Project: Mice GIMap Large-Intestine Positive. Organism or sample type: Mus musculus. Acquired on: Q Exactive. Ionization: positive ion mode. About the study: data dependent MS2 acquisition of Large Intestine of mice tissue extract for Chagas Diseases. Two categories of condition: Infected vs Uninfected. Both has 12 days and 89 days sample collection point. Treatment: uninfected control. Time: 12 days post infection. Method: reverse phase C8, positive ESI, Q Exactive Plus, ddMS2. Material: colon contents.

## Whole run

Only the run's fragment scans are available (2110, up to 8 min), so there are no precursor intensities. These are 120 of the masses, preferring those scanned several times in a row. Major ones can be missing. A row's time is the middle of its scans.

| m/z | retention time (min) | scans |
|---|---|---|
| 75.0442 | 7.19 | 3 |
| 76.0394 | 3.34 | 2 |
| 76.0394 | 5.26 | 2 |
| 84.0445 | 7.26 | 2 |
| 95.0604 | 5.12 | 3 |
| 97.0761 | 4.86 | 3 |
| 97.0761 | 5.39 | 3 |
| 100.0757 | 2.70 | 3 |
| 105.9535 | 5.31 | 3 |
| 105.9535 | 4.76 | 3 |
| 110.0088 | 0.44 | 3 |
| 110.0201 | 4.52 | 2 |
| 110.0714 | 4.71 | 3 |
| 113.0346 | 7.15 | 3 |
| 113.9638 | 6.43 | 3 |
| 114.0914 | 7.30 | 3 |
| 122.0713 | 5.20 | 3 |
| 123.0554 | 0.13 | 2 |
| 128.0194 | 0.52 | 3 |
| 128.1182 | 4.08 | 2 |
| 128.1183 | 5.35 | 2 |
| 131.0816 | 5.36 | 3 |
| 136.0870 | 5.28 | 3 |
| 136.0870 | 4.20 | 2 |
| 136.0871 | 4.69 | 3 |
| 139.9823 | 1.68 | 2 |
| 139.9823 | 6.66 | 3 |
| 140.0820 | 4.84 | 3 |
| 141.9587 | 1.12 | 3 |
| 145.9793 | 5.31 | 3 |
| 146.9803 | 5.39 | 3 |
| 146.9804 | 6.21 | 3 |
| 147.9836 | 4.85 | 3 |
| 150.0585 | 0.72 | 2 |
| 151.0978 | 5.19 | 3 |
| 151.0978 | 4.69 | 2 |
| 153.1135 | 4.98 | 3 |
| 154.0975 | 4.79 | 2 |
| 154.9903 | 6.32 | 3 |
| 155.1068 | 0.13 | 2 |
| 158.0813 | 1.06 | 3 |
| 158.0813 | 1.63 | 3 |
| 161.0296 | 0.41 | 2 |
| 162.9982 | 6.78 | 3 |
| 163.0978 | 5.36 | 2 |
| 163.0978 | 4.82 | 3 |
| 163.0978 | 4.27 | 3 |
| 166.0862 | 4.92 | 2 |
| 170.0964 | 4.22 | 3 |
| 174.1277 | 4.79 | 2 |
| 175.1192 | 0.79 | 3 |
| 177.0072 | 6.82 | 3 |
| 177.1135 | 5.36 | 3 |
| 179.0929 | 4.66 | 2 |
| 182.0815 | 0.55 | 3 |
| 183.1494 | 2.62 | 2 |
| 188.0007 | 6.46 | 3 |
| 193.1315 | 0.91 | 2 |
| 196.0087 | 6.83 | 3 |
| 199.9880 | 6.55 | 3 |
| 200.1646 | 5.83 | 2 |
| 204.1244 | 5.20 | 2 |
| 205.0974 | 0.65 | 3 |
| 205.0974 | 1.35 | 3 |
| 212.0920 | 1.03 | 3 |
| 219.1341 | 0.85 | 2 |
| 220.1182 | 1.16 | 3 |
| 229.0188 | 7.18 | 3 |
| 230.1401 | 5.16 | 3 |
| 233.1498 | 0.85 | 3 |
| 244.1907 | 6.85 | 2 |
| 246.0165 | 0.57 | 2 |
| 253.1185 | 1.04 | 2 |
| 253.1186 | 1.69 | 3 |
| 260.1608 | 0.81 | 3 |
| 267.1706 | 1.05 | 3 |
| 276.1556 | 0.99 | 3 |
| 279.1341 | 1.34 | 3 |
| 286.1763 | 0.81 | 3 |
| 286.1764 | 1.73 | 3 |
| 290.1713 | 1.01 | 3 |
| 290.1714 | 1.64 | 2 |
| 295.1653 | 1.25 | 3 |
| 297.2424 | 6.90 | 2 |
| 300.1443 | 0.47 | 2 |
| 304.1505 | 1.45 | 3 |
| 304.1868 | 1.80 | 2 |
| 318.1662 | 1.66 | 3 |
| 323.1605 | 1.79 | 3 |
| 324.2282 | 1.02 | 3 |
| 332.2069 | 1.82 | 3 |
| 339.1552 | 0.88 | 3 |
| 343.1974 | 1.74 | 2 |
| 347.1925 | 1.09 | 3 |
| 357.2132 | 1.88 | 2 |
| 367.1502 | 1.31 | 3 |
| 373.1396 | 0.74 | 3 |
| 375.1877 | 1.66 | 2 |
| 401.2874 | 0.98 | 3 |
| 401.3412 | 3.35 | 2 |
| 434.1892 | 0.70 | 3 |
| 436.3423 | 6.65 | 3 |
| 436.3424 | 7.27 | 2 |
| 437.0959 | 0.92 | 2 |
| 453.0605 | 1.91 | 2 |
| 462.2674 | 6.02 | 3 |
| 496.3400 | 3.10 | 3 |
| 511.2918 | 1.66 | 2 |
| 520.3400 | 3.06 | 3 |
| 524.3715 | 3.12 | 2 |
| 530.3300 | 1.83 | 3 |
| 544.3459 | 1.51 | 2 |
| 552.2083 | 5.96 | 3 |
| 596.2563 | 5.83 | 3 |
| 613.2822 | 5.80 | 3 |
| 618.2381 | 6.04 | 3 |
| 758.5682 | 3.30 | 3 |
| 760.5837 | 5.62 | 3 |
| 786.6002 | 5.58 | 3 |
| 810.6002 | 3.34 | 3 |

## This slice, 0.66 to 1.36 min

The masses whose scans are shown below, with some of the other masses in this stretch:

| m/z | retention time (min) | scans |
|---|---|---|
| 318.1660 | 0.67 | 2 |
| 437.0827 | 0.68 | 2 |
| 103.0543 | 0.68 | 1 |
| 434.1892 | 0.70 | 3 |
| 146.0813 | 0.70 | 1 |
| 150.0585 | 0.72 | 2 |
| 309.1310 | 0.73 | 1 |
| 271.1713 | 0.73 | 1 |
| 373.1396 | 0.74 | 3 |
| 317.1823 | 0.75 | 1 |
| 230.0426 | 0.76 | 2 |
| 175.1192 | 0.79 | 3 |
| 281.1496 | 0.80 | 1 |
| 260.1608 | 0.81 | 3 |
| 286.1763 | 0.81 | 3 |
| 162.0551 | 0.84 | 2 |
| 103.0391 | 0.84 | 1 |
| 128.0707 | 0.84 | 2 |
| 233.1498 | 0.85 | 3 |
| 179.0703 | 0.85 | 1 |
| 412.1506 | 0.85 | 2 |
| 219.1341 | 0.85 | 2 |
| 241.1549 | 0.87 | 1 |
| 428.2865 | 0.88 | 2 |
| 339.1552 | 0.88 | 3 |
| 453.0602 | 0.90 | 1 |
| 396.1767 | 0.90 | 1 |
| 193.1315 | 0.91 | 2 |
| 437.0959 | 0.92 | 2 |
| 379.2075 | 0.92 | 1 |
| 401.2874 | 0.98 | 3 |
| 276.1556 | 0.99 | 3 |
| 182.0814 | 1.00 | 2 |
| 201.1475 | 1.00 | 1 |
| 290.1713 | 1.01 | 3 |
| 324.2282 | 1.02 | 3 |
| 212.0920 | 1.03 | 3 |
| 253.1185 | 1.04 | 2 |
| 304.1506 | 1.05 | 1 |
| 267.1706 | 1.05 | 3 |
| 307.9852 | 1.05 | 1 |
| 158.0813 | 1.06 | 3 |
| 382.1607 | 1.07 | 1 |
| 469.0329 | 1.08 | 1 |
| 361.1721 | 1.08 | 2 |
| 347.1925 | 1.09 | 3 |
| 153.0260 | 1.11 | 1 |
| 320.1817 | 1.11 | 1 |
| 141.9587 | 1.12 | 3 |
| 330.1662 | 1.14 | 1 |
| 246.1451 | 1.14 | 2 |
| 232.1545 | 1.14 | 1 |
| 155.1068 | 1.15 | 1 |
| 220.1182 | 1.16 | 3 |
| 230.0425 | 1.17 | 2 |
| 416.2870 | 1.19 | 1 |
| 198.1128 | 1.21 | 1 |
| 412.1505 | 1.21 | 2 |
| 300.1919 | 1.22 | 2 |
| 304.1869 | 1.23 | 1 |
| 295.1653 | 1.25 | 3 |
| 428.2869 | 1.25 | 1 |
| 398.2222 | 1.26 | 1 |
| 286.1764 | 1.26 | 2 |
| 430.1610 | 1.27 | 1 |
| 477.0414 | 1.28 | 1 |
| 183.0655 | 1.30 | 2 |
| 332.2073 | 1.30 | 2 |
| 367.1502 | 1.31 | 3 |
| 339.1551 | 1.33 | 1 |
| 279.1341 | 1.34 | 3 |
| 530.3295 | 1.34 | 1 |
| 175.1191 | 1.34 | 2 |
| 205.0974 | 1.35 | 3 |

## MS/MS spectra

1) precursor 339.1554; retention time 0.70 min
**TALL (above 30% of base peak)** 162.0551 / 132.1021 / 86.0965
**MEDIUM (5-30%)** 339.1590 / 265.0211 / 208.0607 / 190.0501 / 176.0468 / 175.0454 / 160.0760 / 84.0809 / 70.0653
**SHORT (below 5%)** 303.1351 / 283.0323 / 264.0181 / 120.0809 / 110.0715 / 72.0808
Tentative composition C16H23N2O6+. Class: Carboxylic acids and derivatives.
Peaks:
  70.0653 C4H8N+
  84.0809 C5H10N+
  86.0965 C5H12N+
  132.1021 C6H14NO2+
  160.0760 C10H10NO+
  162.0551 C9H8NO2+
  176.0468 C10H8O3+•
  190.0501 C10H8NO3+
  208.0607 C10H10NO4+
  339.1590 precursor

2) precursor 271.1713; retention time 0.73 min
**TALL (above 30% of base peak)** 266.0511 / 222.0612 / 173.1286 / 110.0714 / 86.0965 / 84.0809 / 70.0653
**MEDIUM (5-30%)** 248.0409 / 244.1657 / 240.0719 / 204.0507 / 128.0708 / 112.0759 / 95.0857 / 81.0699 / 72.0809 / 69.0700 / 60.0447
Fragments with one fitting formula: 110.0714 C5H8N3+, 95.0857 C7H11+, 81.0699 C6H9+, 70.0653 C4H8N+, 69.0700 C5H9+, 60.0447 C2H6NO+. Commonly read as 110.0714 (histidine immonium), 70.0653 (proline immonium), though other structures fit. No formula scored well. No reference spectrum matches.

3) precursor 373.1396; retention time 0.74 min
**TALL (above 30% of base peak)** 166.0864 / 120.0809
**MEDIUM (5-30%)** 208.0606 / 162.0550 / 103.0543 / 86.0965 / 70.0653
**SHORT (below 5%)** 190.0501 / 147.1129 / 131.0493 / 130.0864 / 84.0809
Formula only (level 4): C19H20N2O6, [M+H]+.
Peaks:
  70.0653 C4H8N+
  86.0965 C5H12N+
  103.0543 C8H7+
  120.0809 C8H10N+
  162.0550 C9H8NO2+
  166.0864 C9H12NO2+
  208.0606 C10H10NO4+

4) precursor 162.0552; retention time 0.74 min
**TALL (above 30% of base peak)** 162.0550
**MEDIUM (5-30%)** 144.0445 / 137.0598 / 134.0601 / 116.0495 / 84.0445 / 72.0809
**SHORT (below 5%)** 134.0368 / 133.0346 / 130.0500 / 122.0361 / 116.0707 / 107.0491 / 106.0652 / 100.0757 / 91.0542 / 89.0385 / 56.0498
Composition C9H8NO2+; not identified further. May be an in-source fragment.
Peaks:
  89.0385 C7H5+
  91.0542 C7H7+
  106.0652 C7H8N+
  107.0491 C7H7O+
  116.0495 C8H6N+
  134.0368 C8H6O2+•
  134.0601 C8H8NO+
  144.0445 C9H6NO+
  162.0550 precursor

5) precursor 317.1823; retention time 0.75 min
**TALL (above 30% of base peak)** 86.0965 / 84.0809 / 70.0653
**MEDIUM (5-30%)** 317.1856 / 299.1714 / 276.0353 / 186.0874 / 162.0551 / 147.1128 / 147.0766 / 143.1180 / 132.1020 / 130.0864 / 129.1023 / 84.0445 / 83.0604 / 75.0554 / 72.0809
Ion C13H25N4O5+, likely [M+H]+ of C13H24N4O5; structure open.
Peaks:
  70.0653 C4H8N+
  72.0809 C4H10N+
  75.0554 C2H7N2O+
  83.0604 C4H7N2+
  84.0445 C4H6NO+
  84.0809 C5H10N+
  86.0965 C5H12N+
  129.1023 C6H13N2O+
  130.0864 C6H12NO2+
  132.1020 C6H14NO2+
  143.1180 C7H15N2O+
  147.0766 C5H11N2O3+
  147.1128 C6H15N2O2+
  162.0551 C9H8NO2+
  186.0874 C7H12N3O3+
  299.1714 C13H23N4O4+
  317.1856 precursor
Ranked candidates for C13H24N4O5 [M+H]+:
  0.09 Gln-Gly-Ile, CCC(C)C(NC(=O)CNC(=O)C(N)CCC(N)=O)C(=O)O
  0.05 Gln-Gly-Leu, CC(C)CC(NC(=O)CNC(=O)C(N)CCC(N)=O)C(=O)O
  0.86 not listed

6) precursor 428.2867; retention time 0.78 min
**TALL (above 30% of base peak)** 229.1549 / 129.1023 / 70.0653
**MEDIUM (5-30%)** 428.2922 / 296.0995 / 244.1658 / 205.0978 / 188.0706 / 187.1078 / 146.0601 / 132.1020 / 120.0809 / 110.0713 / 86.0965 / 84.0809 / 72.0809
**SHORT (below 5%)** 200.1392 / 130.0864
Ion C20H38N5O5+, likely [M+H]+ of C20H37N5O5; structure open.
Peaks:
  70.0653 C4H8N+
  72.0809 C4H10N+
  84.0809 C5H10N+
  86.0965 C5H12N+
  110.0713 C5H8N3+
  120.0809 C8H10N+
  129.1023 C6H13N2O+
  130.0864 C6H12NO2+
  132.1020 C6H14NO2+
  146.0601 C9H8NO+
  187.1078 C8H15N2O3+
  188.0706 C11H10NO2+
  200.1392 C9H18N3O2+
  205.0978 C11H13N2O2+
  229.1549 C11H21N2O3+
  244.1658 C11H22N3O3+
  428.2922 precursor

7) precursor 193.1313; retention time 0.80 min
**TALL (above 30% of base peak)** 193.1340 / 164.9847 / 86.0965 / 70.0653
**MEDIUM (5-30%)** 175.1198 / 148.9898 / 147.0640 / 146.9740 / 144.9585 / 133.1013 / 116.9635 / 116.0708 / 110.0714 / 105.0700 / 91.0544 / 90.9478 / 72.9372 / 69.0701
Precursor loses H2O to 175.1198. Fragments with one fitting formula: 116.0708 C5H10NO2+, 86.0965 C5H12N+, 70.0653 C4H8N+, 69.0701 C5H9+. Commonly read as 86.0965 (leucine or isoleucine immonium), 70.0653 (proline immonium), though other structures fit. No formula scored well. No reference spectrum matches.

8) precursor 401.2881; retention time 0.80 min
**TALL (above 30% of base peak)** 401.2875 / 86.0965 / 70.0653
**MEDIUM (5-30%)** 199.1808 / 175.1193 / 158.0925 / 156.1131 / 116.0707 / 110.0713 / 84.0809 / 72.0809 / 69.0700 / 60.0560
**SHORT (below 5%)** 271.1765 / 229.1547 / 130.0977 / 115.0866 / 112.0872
[M+H]+ of leucylisoleucylarginine (C18H36N6O4); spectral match. CCC(C)C(NC(=O)C(N)CC(C)C)C(=O)NC(CCCN=C(N)N)C(=O)O The isomer leucylleucylarginine (CC(C)CC(N)C(=O)NC(CC(C)C)C(=O)NC(CCCN=C(N)N)C(=O)O) fits about as well. (Polypeptides).
Peaks:
  69.0700 C5H9+
  70.0653 C4H8N+
  72.0809 C4H10N+
  84.0809 C5H10N+
  86.0965 C5H12N+
  110.0713 C5H8N3+
  112.0872 C5H10N3+
  115.0866 C5H11N2O+
  116.0707 C5H10NO2+
  130.0977 C5H12N3O+
  156.1131 C7H14N3O+
  158.0925 C6H12N3O2+
  175.1193 C6H15N4O2+
  199.1808 C11H23N2O+
  271.1765 C12H23N4O3+
  401.2875 precursor

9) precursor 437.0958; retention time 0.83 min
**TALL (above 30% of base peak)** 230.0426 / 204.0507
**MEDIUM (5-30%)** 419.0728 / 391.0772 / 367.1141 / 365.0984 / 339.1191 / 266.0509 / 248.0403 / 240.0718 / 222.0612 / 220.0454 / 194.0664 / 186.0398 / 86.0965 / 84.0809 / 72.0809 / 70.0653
Precursor loses H3PO4 to 339.1191. Fragments with one fitting formula: 86.0965 C5H12N+, 84.0809 C5H10N+, 72.0809 C4H10N+, 70.0653 C4H8N+. Tentative formulas, best first: C17H22KN2O9+, score 0.19. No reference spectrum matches.

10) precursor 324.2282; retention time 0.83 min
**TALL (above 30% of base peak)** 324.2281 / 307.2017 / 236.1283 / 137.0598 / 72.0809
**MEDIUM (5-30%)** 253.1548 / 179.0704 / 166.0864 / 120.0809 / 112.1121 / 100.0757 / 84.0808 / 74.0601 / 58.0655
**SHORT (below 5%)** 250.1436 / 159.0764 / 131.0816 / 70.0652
Ion C17H30N3O3+, likely [M+H]+ of C17H29N3O3; structure open. Class: Phenols.
Peaks:
  58.0655 C3H8N+
  70.0652 C4H8N+
  72.0809 C4H10N+
  74.0601 C3H8NO+
  84.0808 C5H10N+
  100.0757 C5H10NO+
  112.1121 C7H14N+
  120.0809 C8H10N+
  137.0598 C8H9O2+
  159.0764 C6H11N2O3+
  166.0864 C9H12NO2+
  179.0704 C10H11O3+
  236.1283 C13H18NO3+
  250.1436 C14H20NO3+
  253.1548 C13H21N2O3+
  307.2017 C17H27N2O3+
  324.2281 precursor
Ranked candidates for C17H29N3O3 [M+H]+:
  0.19 COc1cc(CCC(=O)NCCCNCCCCN)ccc1O (in silico)
  0.03 COc1cc(CCC(=O)NCCCCNCCCN)ccc1O (in silico)
  0.78 not listed

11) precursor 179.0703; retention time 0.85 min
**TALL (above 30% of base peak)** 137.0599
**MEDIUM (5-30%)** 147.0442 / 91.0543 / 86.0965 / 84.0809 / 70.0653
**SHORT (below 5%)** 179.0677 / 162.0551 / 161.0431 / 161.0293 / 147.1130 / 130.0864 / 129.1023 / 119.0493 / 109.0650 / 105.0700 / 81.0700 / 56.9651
Precursor loses C2H2O to 137.0599. Fragments with one fitting formula: 137.0599 C8H9O2+, 91.0543 C7H7+, 70.0653 C4H8N+. Commonly read as 70.0653 (proline immonium), though other structures fit. No formula scored well. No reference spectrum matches.

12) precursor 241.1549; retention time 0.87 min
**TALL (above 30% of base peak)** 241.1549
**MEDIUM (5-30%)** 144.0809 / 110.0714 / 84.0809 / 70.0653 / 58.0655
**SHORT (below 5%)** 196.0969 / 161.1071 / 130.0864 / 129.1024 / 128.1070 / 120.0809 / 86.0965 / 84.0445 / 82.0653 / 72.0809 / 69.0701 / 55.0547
Tentative composition C12H21N2O3+.
Peaks:
  55.0547 C4H7+
  58.0655 C3H8N+
  69.0701 C5H9+
  70.0653 C4H8N+
  72.0809 C4H10N+
  82.0653 C5H8N+
  84.0445 C4H6NO+
  84.0809 C5H10N+
  86.0965 C5H12N+
  120.0809 C8H10N+
  128.1070 C7H14NO+
  129.1024 C6H13N2O+
  130.0864 C6H12NO2+
  144.0809 C10H10N+
  161.1071 C10H13N2+
  196.0969 C10H14NO3+
  241.1549 precursor

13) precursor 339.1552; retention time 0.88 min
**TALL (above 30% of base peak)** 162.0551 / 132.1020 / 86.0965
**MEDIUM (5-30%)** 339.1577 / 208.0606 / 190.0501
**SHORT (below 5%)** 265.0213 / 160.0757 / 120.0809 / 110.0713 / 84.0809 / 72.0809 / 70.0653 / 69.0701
Tentative composition C16H23N2O6+. Class: Carboxylic acids and derivatives.
Peaks:
  70.0653 C4H8N+
  84.0809 C5H10N+
  86.0965 C5H12N+
  132.1020 C6H14NO2+
  160.0757 C10H10NO+
  162.0551 C9H8NO2+
  190.0501 C10H8NO3+
  208.0606 C10H10NO4+
  339.1577 precursor

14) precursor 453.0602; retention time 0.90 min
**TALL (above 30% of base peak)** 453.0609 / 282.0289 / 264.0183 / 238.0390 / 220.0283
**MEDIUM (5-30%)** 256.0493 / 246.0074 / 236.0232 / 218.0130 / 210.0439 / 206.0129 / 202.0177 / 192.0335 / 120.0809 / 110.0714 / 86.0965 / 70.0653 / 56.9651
Fragments with one fitting formula: 120.0809 C8H10N+, 110.0714 C5H8N3+, 86.0965 C5H12N+, 70.0653 C4H8N+. No formula scored well. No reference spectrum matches.

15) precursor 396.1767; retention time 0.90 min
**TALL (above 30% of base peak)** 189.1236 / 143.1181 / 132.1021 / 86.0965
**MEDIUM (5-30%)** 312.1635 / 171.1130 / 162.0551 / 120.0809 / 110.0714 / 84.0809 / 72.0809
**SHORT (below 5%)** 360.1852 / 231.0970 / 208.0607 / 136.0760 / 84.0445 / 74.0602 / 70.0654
Tentative composition C18H26N3O7+.
Peaks:
  72.0809 C4H10N+
  74.0602 C3H8NO+
  84.0809 C5H10N+
  86.0965 C5H12N+
  110.0714 C5H8N3+
  120.0809 C8H10N+
  132.1021 C6H14NO2+
  143.1181 C7H15N2O+
  162.0551 C9H8NO2+
  171.1130 C8H15N2O2+
  189.1236 C8H17N2O3+
  208.0607 C10H10NO4+

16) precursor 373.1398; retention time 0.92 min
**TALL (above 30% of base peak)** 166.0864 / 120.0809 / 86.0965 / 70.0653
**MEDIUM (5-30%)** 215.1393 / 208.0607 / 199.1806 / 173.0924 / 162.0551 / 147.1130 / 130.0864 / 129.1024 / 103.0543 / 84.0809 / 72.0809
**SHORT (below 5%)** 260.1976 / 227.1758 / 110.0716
Tentative formulas, best first: C19H21N2O6+, score 0.70. The first would be C19H20N2O6 as [M+H]+. Under C19H21N2O6+: fragments: 208.0607 C10H10NO4+, 173.0924 C7H13N2O3+, 166.0864 C9H12NO2+, 162.0551 C9H8NO2+, 130.0864 C6H12NO2+, 129.1024 C6H13N2O+, 120.0809 C8H10N+, 103.0543 C8H7+, 86.0965 C5H12N+, 84.0809 C5H10N+, 72.0809 C4H10N+, 70.0653 C4H8N+. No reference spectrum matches.

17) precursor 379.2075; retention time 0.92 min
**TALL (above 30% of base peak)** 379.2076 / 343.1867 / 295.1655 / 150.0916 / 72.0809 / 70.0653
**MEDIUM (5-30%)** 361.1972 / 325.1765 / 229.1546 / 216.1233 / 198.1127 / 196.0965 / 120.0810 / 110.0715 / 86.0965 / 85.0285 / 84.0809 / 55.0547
Ion C16H31N2O8+, likely [M+H]+ of C16H30N2O8; structure open. Class: Carboxylic acids and derivatives.
Peaks:
  55.0547 C4H7+
  70.0653 C4H8N+
  72.0809 C4H10N+
  84.0809 C5H10N+
  85.0285 C4H5O2+
  86.0965 C5H12N+
  120.0810 C8H10N+
  150.0916 C9H12NO+
  196.0965 C10H14NO3+
  198.1127 C10H16NO3+
  216.1233 C10H18NO4+
  229.1546 C11H21N2O3+
  295.1655 C15H23N2O4+
  325.1765 C16H25N2O5+
  343.1867 C16H27N2O6+
  361.1972 C16H29N2O7+
  379.2076 precursor
Ranked candidates for C16H30N2O8 [M+H]+:
  0.12 CC(C)C(NC(=O)C(NCC(=O)C(O)C(O)C(O)CO)C(C)C)C(=O)O (in silico)
  0.04 CC(C)C(NC(=O)C(NCC1(O)OC(CO)C(O)C1O)C(C)C)C(=O)O (in silico)
  0.84 not listed

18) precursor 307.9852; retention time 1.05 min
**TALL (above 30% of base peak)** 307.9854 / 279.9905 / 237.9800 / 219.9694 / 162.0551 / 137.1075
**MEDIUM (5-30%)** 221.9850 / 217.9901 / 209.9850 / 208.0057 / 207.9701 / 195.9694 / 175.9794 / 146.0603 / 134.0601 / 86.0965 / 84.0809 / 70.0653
Probably not a sample metabolite as such: iron adduct ion, FeC11H10NO6+.

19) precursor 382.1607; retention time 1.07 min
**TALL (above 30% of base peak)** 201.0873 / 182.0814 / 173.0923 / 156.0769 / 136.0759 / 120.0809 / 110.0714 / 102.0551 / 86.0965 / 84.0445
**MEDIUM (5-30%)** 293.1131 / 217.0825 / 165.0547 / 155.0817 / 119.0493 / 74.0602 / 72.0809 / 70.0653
Ion C17H24N3O7+, likely [M+H]+ of C17H23N3O7; structure open.
Peaks:
  70.0653 C4H8N+
  72.0809 C4H10N+
  74.0602 C3H8NO+
  84.0445 C4H6NO+
  86.0965 C5H12N+
  102.0551 C4H8NO2+
  110.0714 C5H8N3+
  119.0493 C8H7O+
  120.0809 C8H10N+
  136.0759 C8H10NO+
  155.0817 C7H11N2O2+
  156.0769 C6H10N3O2+
  165.0547 C9H9O3+
  173.0923 C7H13N2O3+
  182.0814 C9H12NO3+
  201.0873 C8H13N2O4+
  217.0825 C8H13N2O5+
  293.1131 C14H17N2O5+
Ranked candidates for C17H23N3O7 [M+H]+:
  0.49 Glu-Ala-Tyr, CC(NC(=O)C(N)CCC(=O)O)C(=O)NC(Cc1ccc(O)cc1)C(=O)O
  0.09 Ala-Glu-Tyr, CC(N)C(=O)NC(CCC(=O)O)C(=O)NC(Cc1ccc(O)cc1)C(=O)O
  0.42 not listed

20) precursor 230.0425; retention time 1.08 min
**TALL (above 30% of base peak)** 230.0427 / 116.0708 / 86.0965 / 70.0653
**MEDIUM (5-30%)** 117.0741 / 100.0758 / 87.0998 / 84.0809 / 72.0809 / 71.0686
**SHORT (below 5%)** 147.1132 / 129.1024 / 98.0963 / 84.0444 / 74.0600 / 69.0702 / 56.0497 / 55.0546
Tentative composition C10H9NNaO4+. Another ion of the same compound would help confirm this.

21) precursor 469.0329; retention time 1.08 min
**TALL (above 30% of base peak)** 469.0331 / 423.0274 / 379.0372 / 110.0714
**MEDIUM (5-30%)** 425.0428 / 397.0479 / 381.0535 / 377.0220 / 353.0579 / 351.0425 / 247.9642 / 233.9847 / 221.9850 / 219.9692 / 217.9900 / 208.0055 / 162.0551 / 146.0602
Precursor loses CO2 to 425.0428, CH2O2 to 423.0274. Fragments with one fitting formula: 110.0714 C5H8N3+. Commonly read as 110.0714 (histidine immonium), though other structures fit. No formula scored well. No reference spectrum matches.

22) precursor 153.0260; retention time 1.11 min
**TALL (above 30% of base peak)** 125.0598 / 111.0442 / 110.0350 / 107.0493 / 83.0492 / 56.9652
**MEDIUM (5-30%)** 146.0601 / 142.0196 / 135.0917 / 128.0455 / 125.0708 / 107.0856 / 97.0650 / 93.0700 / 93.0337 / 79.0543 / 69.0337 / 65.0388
Fragments with one fitting formula: 107.0493 C7H7O+, 93.0337 C6H5O+, 79.0543 C6H7+. No formula scored well. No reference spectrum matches.

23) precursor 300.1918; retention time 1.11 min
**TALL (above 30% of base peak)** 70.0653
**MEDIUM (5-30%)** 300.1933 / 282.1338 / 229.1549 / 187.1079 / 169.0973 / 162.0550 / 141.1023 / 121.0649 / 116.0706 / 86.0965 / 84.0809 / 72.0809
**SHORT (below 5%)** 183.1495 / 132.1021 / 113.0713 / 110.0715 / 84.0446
Tentatively Ala-Pro-Ile, CCC(C)C(NC(=O)C1CCCN1C(=O)C(C)N)C(=O)O or a related isomer (C14H25N3O4, [M+H]+).
Peaks:
  70.0653 C4H8N+
  72.0809 C4H10N+
  84.0809 C5H10N+
  86.0965 C5H12N+
  110.0715 C5H8N3+
  116.0706 C5H10NO2+
  121.0649 C8H9O+
  141.1023 C7H13N2O+
  162.0550 C9H8NO2+
  169.0973 C8H13N2O2+
  187.1079 C8H15N2O3+
  229.1549 C11H21N2O3+
  300.1933 precursor

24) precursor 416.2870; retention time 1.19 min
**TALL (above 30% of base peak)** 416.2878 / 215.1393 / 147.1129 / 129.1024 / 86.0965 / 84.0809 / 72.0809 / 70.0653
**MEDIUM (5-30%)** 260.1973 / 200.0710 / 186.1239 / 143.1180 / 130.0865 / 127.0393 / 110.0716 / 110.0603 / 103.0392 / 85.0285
Ion C19H38N5O5+, likely [M+H]+ of C19H37N5O5; structure open.
Peaks:
  70.0653 C4H8N+
  72.0809 C4H10N+
  84.0809 C5H10N+
  85.0285 C4H5O2+
  86.0965 C5H12N+
  103.0392 C4H7O3+
  110.0603 C6H8NO+
  110.0716 C5H8N3+
  127.0393 C6H7O3+
  129.1024 C6H13N2O+
  130.0865 C6H12NO2+
  143.1180 C7H15N2O+
  147.1129 C6H15N2O2+
  186.1239 C8H16N3O2+
  200.0710 C12H10NO2+
  215.1393 C10H19N2O3+
  260.1973 C12H26N3O3+
  416.2878 precursor

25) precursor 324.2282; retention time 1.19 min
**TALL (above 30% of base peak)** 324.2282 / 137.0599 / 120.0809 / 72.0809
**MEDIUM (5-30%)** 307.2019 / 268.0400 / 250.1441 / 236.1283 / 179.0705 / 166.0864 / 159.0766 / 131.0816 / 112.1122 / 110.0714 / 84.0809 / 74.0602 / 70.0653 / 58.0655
Ion C17H30N3O3+, likely [M+H]+ of C17H29N3O3; structure open.
Peaks:
  58.0655 C3H8N+
  70.0653 C4H8N+
  72.0809 C4H10N+
  74.0602 C3H8NO+
  84.0809 C5H10N+
  110.0714 C5H8N3+
  112.1122 C7H14N+
  120.0809 C8H10N+
  131.0816 C5H11N2O2+
  137.0599 C8H9O2+
  159.0766 C6H11N2O3+
  166.0864 C9H12NO2+
  179.0705 C10H11O3+
  236.1283 C13H18NO3+
  250.1441 C14H20NO3+
  307.2019 C17H27N2O3+
  324.2282 precursor
Ranked candidates for C17H29N3O3 [M+H]+:
  0.08 COc1cc(CCC(=O)NCCCCNCCCN)ccc1O (in silico)
  0.06 COc1cc(CCC(=O)NCCCNCCCCN)ccc1O (in silico)
  0.03 COc1ccc(CCC(=O)NCCCNCCCCN)cc1O (in silico)
  0.83 not listed

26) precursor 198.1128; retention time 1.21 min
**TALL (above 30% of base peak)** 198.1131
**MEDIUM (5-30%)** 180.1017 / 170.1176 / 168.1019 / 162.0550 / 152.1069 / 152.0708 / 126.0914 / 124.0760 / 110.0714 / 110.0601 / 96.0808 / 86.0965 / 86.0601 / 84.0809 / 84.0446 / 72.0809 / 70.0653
Composition C10H16NO3+; not identified further.
Peaks:
  70.0653 C4H8N+
  72.0809 C4H10N+
  84.0446 C4H6NO+
  84.0809 C5H10N+
  86.0601 C4H8NO+
  86.0965 C5H12N+
  96.0808 C6H10N+
  110.0601 C6H8NO+
  124.0760 C7H10NO+
  126.0914 C7H12NO+
  152.0708 C8H10NO2+
  152.1069 C9H14NO+
  168.1019 C9H14NO2+
  170.1176 C9H16NO2+
  180.1017 C10H14NO2+
  198.1131 precursor

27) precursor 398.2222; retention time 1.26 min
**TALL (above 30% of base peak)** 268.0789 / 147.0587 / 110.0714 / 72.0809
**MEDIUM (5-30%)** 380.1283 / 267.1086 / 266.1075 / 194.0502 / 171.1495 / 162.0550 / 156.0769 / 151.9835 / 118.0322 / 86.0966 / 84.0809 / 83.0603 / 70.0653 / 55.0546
Fragments with one fitting formula: 171.1495 C9H19N2O+, 156.0769 C6H10N3O2+, 110.0714 C5H8N3+, 86.0966 C5H12N+, 84.0809 C5H10N+, 83.0603 C4H7N2+, 72.0809 C4H10N+, 70.0653 C4H8N+, 55.0546 C4H7+. Commonly read as 110.0714 (histidine immonium), 84.0809 (lysine or pipecolate immonium), 70.0653 (proline immonium), though other structures fit. Tentative formulas, best first: C18H32N5O3S+, score 0.23. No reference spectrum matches.

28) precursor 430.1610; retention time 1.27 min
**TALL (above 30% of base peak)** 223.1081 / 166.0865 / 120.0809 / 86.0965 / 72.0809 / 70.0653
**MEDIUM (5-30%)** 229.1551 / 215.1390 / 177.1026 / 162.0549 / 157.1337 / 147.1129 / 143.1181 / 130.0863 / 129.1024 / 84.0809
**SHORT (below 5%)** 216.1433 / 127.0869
Tentative composition C21H24N3O7+. Another ion of the same compound would help confirm this.
Peaks:
  70.0653 C4H8N+
  72.0809 C4H10N+
  84.0809 C5H10N+
  86.0965 C5H12N+
  120.0809 C8H10N+
  127.0869 C6H11N2O+
  129.1024 C6H13N2O+
  130.0863 C6H12NO2+
  143.1181 C7H15N2O+
  147.1129 C6H15N2O2+
  157.1337 C8H17N2O+
  162.0549 C9H8NO2+
  166.0865 C9H12NO2+
  177.1026 C10H13N2O+
  223.1081 C11H15N2O3+

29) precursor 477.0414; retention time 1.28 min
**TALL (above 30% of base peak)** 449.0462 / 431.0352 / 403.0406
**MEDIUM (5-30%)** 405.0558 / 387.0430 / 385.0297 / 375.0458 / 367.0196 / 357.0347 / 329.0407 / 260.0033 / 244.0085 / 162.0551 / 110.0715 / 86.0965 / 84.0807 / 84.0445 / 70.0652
Precursor ion composition C19H13N2O13+; no structure assigned.
Peaks:
  162.0551 C9H8NO2+
  244.0085 C8H6NO8+
  260.0033 C8H6NO9+
  329.0407 C15H9N2O7+
  357.0347 C16H9N2O8+
  375.0458 C16H11N2O9+
  385.0297 C17H9N2O9+
  403.0406 C17H11N2O10+
  405.0558 C17H13N2O10+
  431.0352 C18H11N2O11+
  449.0462 C18H13N2O12+

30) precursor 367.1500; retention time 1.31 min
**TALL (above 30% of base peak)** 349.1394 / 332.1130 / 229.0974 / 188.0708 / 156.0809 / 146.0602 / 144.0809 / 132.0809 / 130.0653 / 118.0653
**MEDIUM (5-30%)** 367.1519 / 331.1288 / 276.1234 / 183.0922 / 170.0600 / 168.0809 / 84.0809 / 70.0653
[M+H]+ of C17H22N2O7. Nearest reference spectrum 1-beta-D-Glucopyranosyl-L-tryptophan, C1(n2cc(CC(N)C(=O)O)c3ccccc32)OC(CO)C(O)C(O)C1O; the fit is partial, so an isomer is as likely.
Peaks:
  118.0653 C8H8N+
  130.0653 C9H8N+
  132.0809 C9H10N+
  144.0809 C10H10N+
  146.0602 C9H8NO+
  156.0809 C11H10N+
  168.0809 C12H10N+
  170.0600 C11H8NO+
  183.0922 C12H11N2+
  188.0708 C11H10NO2+
  229.0974 C13H13N2O2+
  276.1234 C15H18NO4+
  332.1130 C17H18NO6+
  367.1519 precursor

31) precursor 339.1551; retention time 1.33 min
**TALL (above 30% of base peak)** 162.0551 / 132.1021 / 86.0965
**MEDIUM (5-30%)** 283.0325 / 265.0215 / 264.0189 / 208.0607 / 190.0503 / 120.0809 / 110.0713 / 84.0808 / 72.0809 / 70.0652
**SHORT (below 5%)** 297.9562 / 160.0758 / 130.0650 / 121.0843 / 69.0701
Tentative composition C16H23N2O6+. Class: Carboxylic acids and derivatives.
Peaks:
  69.0701 C5H9+
  70.0652 C4H8N+
  72.0809 C4H10N+
  84.0808 C5H10N+
  86.0965 C5H12N+
  120.0809 C8H10N+
  132.1021 C6H14NO2+
  160.0758 C10H10NO+
  162.0551 C9H8NO2+
  190.0503 C10H8NO3+
  208.0607 C10H10NO4+

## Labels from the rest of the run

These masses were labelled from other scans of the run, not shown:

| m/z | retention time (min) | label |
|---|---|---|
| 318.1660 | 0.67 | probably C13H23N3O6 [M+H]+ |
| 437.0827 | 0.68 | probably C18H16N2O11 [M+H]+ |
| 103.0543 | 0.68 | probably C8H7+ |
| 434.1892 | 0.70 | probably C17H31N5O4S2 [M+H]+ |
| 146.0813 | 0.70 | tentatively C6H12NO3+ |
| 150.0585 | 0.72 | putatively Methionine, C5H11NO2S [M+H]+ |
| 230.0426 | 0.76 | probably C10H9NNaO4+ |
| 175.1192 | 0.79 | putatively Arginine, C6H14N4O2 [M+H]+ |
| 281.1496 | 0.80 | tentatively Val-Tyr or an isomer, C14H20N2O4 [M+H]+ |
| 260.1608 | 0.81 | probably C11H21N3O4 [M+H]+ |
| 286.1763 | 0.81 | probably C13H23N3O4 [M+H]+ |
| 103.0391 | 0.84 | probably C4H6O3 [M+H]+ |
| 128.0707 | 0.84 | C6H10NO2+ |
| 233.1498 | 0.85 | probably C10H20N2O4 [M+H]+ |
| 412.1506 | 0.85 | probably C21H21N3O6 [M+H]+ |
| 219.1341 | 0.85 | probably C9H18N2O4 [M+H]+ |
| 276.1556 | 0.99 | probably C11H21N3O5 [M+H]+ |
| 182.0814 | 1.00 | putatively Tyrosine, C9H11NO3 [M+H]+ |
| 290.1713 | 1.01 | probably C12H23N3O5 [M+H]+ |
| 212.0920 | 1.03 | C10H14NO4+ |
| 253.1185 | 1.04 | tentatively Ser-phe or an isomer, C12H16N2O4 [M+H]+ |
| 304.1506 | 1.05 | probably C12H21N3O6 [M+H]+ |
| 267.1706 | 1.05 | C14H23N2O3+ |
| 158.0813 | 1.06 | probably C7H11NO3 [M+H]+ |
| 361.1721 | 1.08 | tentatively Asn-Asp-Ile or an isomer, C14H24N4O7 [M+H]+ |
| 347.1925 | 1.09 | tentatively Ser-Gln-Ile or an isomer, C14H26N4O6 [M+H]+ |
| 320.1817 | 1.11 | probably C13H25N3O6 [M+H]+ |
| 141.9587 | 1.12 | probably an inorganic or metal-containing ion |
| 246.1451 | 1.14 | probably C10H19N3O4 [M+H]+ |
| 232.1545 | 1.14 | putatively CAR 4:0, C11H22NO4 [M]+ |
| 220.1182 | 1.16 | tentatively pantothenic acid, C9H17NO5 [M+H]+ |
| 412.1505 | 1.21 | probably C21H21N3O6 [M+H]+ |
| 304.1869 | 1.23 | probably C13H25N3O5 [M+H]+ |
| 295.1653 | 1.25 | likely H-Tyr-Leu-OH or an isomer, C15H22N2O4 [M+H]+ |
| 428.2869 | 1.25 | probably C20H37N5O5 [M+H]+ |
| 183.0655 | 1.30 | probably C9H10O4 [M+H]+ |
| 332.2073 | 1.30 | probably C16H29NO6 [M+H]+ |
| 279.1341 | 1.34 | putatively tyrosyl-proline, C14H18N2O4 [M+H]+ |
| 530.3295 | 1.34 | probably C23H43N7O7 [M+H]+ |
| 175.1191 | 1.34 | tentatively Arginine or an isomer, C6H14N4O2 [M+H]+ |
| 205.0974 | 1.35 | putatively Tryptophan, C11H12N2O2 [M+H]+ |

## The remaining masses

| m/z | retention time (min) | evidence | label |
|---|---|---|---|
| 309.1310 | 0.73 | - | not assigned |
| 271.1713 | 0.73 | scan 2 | not assigned |
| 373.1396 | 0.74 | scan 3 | probably C19H20N2O6 [M+H]+ |
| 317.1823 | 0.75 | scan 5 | probably C13H24N4O5 [M+H]+ |
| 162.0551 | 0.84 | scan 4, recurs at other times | C9H8NO2+ (perhaps background, or a peak's tail) |
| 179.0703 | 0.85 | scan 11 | not assigned |
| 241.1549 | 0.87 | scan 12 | tentatively C12H21N2O3+ |
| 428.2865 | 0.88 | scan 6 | probably C20H37N5O5 [M+H]+ |
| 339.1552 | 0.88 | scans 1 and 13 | tentatively C16H23N2O6+ |
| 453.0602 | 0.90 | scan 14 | not assigned |
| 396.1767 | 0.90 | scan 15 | tentatively C18H26N3O7+ |
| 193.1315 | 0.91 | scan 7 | not assigned |
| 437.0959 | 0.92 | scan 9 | not assigned |
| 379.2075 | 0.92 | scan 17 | probably C16H30N2O8 [M+H]+ |
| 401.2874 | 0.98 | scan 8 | putatively leucylisoleucylarginine or an isomer, C18H36N6O4 [M+H]+ |
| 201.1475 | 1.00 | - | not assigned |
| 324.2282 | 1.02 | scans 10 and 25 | probably C17H29N3O3 [M+H]+ |
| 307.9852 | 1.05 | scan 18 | probably an iron adduct ion |
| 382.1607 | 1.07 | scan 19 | probably C17H23N3O7 [M+H]+ |
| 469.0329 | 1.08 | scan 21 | not assigned |
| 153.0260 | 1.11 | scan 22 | not assigned |
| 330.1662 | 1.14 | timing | probably [M+H-NH3]+ of the molecule that gives 347.1925 (tentatively Ser-Gln-Ile or an isomer) |
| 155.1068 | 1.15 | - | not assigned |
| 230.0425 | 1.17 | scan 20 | tentatively C10H9NNaO4+ |
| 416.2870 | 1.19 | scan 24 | probably C19H37N5O5 [M+H]+ |
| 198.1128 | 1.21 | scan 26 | C10H16NO3+ |
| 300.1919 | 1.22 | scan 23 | tentatively Ala-Pro-Ile or an isomer, C14H25N3O4 [M+H]+ |
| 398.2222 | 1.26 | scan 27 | not assigned |
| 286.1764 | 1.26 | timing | probably [M+H-H2O]+ of the molecule that gives 304.1869 (C13H25N3O5) |
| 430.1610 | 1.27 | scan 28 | tentatively C21H24N3O7+ |
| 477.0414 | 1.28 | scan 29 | C19H13N2O13+ |
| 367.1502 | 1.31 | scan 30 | tentatively 1-beta-D-Glucopyranosyl-L-tryptophan or an isomer, C17H22N2O7 [M+H]+ |
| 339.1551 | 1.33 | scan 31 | tentatively C16H23N2O6+ |

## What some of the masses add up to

- At 1.09 min, 2 masses probably come from one molecule, tentatively Ser-Gln-Ile or an isomer (C14H26N4O6): 347.1925 [M+H]+ and 330.1662 [M+H-NH3]+.
- At 1.23 min, 2 masses probably come from one molecule, C13H25N3O5: 304.1869 [M+H]+ and 286.1764 [M+H-H2O]+.